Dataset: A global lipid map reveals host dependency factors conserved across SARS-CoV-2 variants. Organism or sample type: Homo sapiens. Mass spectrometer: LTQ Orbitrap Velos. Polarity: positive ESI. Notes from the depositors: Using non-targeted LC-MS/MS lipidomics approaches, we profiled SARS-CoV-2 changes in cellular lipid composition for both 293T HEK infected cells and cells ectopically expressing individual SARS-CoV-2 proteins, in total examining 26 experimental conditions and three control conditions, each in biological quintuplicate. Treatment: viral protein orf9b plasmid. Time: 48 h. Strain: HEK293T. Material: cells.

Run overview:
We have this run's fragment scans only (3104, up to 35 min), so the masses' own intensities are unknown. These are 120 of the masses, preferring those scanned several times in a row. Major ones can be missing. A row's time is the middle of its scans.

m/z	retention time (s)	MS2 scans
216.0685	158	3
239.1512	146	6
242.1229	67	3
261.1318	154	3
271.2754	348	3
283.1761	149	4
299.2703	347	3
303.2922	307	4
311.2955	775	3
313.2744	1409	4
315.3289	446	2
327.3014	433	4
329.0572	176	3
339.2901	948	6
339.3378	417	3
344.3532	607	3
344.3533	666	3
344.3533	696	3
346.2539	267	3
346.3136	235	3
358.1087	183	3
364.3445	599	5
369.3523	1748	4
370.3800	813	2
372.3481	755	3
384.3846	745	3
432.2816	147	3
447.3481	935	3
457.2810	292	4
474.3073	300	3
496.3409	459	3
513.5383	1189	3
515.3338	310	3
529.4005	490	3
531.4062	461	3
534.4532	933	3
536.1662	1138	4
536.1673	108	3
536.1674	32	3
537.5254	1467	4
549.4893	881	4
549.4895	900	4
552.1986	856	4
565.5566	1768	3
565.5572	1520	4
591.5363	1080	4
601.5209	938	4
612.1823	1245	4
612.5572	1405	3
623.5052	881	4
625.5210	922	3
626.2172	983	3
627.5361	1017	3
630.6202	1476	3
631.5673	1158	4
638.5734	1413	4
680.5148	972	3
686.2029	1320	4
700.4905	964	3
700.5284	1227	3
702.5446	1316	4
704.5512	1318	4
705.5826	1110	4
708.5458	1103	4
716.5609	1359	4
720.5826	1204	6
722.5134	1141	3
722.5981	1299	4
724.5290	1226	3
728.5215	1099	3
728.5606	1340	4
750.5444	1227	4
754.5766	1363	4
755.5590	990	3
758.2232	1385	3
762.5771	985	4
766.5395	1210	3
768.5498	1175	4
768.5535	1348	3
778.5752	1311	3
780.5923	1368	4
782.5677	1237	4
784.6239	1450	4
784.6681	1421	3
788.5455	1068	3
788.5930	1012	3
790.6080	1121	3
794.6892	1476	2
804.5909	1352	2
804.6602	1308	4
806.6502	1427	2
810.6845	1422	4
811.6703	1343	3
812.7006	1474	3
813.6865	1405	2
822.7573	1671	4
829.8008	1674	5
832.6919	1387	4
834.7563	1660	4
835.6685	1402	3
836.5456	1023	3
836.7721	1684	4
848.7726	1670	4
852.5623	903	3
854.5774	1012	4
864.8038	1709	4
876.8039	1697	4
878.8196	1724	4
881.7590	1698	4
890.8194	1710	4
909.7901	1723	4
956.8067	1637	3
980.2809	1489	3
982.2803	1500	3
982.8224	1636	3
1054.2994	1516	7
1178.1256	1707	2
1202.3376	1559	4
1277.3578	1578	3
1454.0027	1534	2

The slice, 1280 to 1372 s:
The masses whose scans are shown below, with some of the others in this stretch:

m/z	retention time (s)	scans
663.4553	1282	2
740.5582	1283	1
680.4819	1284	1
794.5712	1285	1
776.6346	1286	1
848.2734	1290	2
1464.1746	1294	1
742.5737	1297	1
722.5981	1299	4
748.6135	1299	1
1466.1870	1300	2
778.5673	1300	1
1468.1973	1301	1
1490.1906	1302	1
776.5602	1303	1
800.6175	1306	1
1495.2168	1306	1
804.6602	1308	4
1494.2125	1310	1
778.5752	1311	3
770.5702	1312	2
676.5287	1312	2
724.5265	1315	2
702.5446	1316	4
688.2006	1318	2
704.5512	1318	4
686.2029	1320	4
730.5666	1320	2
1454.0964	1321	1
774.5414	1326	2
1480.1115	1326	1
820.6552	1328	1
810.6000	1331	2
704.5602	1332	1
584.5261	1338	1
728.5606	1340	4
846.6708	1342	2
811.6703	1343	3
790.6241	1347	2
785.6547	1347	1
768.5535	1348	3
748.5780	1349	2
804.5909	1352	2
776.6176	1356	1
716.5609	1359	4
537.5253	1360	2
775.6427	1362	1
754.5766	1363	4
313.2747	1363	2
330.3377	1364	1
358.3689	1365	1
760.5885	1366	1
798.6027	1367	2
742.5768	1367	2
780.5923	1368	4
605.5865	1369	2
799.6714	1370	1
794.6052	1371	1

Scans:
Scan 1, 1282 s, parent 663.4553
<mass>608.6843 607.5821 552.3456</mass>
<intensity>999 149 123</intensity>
Composition C42H64O4P+; not identified further. This scan alone may not settle the call. Some main peaks are unassigned, so the spectrum may be mixed.

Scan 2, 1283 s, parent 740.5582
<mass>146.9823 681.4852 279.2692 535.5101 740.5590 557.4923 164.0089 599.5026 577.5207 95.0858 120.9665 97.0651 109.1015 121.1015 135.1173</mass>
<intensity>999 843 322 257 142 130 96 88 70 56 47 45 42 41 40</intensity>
C40H80NNaO7P+; most likely C40H80NO7P as [M+Na]+. No structure assigned.
Fragment ions: 95.0858 C7H11+ | 97.0651 C6H9O+ | 109.1015 C8H13+ | 121.1015 C9H13+ | 135.1173 C10H15+ | 146.9823 C2H5NaO4P+ | 164.0089 C2H8NNaO4P+ | 279.2692 C19H35O+ | 535.5101 C35H67O3+ | 557.4923 C35H66NaO3+ | 577.5207 C37H69O4+ | 681.4852 C37H71NaO7P+ loss of C3H9N | 740.5590 C40H80NNaO7P+ (precursor)

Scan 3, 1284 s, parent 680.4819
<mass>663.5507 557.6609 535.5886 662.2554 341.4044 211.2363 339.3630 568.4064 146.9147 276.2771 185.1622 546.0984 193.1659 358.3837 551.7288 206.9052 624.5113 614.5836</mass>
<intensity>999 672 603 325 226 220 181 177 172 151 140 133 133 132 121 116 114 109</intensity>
Composition C42H67NO4P+; not identified further. Another ion of the same compound would help confirm this. Some main peaks are unassigned, so the spectrum may be mixed.

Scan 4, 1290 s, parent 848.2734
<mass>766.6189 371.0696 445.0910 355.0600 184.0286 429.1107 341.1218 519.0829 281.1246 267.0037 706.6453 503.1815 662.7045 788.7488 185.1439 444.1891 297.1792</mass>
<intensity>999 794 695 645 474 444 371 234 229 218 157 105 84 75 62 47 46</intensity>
Likely siloxane background ion. This scan alone may not settle the call.

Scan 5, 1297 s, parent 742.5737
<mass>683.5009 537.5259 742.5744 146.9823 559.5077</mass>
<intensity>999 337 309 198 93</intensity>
C40H82NNaO7P+; most likely C40H82NO7P as [M+Na]+. No structure assigned. Class: Glycerophospholipids.
Fragment ions: 146.9823 C2H5NaO4P+ | 537.5259 C35H69O3+ | 559.5077 C35H68NaO3+ | 683.5009 C37H73NaO7P+ loss of C3H9N | 742.5744 C40H82NNaO7P+ (precursor)

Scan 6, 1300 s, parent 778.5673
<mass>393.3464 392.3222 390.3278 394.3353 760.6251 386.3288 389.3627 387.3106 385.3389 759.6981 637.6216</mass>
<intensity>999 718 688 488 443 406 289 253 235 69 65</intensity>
Ion formula probably C45H79NO7P+. What was isolated is the M+2 isotope of that ion.

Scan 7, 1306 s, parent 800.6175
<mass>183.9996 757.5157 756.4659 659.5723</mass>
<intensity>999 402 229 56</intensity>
Composition C45H87NO8P+; not identified further. This scan alone may not settle the call.

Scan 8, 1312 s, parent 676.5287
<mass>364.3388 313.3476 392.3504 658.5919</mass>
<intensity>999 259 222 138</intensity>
Ion formula probably C37H75NO7P+. This scan alone may not settle the call. Some main peaks are unassigned, so the spectrum may be mixed.

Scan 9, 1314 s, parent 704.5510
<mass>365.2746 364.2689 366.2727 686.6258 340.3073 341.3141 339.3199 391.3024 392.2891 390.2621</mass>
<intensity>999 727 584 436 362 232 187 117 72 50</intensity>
Ion formula probably C39H77NO7P+. What was isolated is the M+2 isotope of that ion.

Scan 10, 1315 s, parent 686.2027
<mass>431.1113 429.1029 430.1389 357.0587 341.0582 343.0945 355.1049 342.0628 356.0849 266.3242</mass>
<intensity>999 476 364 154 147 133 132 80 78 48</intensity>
Likely siloxane background ion. This scan alone may not settle the call.

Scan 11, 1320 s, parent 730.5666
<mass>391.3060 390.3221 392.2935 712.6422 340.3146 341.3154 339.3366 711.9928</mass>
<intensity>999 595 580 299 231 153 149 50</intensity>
Ion formula probably C41H79NO7P+. What was isolated is the M+2 isotope of that ion.

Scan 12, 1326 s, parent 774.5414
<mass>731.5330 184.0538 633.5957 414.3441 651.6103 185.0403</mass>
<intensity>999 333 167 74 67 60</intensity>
Ion formula probably C43H78NNaO7P+. This scan alone may not settle the call.

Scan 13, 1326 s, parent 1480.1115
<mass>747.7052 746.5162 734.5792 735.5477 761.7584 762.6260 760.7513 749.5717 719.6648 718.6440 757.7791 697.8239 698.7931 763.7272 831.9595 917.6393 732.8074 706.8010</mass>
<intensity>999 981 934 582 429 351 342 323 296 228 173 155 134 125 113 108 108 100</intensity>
Ion formula probably C84H157N2O14P2+. Another ion of the same compound would help confirm this. Some main peaks are unassigned, so the spectrum may be mixed.

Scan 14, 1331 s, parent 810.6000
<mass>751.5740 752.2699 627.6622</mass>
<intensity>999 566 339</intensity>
Composition C44H86NNaO8P+; not identified further. This scan alone may not settle the call. Some main peaks are unassigned, so the spectrum may be mixed.

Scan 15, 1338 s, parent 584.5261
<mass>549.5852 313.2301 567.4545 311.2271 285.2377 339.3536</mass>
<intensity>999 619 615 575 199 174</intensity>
Ion formula probably C35H70NO5+. Some main peaks are unassigned, so the spectrum may be mixed.

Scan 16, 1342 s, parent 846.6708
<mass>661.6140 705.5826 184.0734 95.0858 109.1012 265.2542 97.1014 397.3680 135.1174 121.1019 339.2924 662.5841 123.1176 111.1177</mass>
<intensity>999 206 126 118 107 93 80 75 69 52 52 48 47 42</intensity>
Fragments with one fitting formula: 135.1174 C10H15+, 121.1019 C9H13+, 109.1012 C8H13+, 97.1014 C7H13+, 95.0858 C7H11+.

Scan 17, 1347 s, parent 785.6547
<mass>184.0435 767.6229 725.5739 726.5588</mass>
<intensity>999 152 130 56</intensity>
Tentatively the lipid SM 40:2;O2 (C45H89N2O6P, [M+H]+). This scan alone may not settle the call.
Fragment ions: 725.5739 C42H80NO6P+• | 767.6229 C45H86NO6P+•

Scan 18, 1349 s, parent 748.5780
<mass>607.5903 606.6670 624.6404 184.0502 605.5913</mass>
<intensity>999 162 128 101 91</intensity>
Tentatively the lipid PE 36:1 (C41H80NO8P, [M+H]+). What was isolated is the M+2 isotope of that ion.

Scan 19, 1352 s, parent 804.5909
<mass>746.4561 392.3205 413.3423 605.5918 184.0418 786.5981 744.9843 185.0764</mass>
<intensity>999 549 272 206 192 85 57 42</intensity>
Ion formula probably C47H83NO7P+. This scan alone may not settle the call. Some main peaks are unassigned, so the spectrum may be mixed.

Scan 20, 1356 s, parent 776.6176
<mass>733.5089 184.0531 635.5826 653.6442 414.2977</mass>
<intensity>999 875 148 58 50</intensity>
Ion formula probably C43H87NO8P+. This scan alone may not settle the call.

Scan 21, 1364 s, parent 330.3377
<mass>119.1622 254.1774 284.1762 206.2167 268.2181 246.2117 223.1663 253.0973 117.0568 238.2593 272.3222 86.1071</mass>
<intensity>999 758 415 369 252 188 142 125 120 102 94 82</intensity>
Ion formula probably C20H44NO2+. This scan alone may not settle the call. Some main peaks are unassigned, so the spectrum may be mixed.

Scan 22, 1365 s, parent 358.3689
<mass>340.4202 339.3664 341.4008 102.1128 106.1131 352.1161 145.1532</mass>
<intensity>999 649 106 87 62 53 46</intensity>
Ion formula probably C22H48NO2+. Some main peaks are unassigned, so the spectrum may be mixed.

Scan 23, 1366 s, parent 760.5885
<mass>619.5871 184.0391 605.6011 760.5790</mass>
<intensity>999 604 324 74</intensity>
Ion formula probably C42H83NO8P+. This scan alone may not settle the call.

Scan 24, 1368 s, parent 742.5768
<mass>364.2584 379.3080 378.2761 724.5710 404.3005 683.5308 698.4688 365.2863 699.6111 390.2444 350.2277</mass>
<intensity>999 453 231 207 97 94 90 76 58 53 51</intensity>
Ion formula probably C42H81NO7P+. This scan alone may not settle the call.

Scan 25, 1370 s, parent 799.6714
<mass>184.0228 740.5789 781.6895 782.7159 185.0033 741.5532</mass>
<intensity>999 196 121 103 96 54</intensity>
Ion formula probably C46H92N2O6P+. This scan alone may not settle the call.

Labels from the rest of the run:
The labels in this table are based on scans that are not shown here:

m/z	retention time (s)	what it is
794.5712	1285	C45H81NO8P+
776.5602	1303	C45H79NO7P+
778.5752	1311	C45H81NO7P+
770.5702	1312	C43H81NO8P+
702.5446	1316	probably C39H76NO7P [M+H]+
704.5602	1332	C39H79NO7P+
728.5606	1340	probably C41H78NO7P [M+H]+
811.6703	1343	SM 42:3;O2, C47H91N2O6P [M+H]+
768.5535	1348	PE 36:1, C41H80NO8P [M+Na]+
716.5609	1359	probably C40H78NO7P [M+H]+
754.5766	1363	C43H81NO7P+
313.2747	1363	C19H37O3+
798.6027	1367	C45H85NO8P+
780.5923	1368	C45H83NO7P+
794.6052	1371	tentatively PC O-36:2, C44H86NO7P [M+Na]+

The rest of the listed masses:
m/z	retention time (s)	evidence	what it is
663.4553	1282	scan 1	probably C42H64O4P+ (the spectrum may be mixed)
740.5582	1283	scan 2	probably C40H80NO7P [M+Na]+
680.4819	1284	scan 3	probably C42H67NO4P+ (the spectrum may be mixed)
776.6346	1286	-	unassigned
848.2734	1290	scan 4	probably a siloxane background ion
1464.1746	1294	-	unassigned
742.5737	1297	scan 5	probably C40H82NO7P [M+Na]+
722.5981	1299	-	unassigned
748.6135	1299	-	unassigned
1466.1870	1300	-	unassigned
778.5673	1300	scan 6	perhaps an isotope peak of C45H79NO7P+
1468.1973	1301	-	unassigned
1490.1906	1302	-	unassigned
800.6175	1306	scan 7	probably C45H87NO8P+
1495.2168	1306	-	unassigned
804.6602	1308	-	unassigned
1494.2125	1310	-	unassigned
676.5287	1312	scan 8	tentatively C37H75NO7P+ (the spectrum may be mixed)
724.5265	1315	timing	probably [M+Na]+ of the molecule that gives 702.5446 (C39H76NO7P)
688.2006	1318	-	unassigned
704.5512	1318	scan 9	perhaps an isotope peak of C39H77NO7P+
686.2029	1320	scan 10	probably a siloxane background ion
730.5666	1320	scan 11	perhaps an isotope peak of C41H79NO7P+
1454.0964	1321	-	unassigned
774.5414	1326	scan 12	tentatively C43H78NNaO7P+
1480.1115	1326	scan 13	tentatively C84H157N2O14P2+ (the spectrum may be mixed)
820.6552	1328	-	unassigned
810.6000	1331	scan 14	probably C44H86NNaO8P+ (the spectrum may be mixed)
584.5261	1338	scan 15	tentatively C35H70NO5+ (the spectrum may be mixed)
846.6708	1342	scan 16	unassigned
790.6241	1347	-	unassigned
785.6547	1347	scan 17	tentatively SM 40:2;O2, C45H89N2O6P [M+H]+
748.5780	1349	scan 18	perhaps an isotope peak of C41H81NO8P+
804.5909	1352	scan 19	tentatively C47H83NO7P+ (the spectrum may be mixed)
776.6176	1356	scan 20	tentatively C43H87NO8P+
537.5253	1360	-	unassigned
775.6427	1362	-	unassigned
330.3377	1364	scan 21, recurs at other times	tentatively C20H44NO2+ (the spectrum may be mixed) (perhaps background, or a peak's tail)
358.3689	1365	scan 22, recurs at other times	tentatively C22H48NO2+ (the spectrum may be mixed) (perhaps background, or a peak's tail)
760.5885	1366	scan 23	tentatively C42H83NO8P+
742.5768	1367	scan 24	tentatively C42H81NO7P+
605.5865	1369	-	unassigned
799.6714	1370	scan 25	tentatively C46H92N2O6P+

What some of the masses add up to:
- At 1316 s, 2 masses probably come from one molecule, C39H76NO7P: 702.5446 [M+H]+ and 724.5265 [M+Na]+.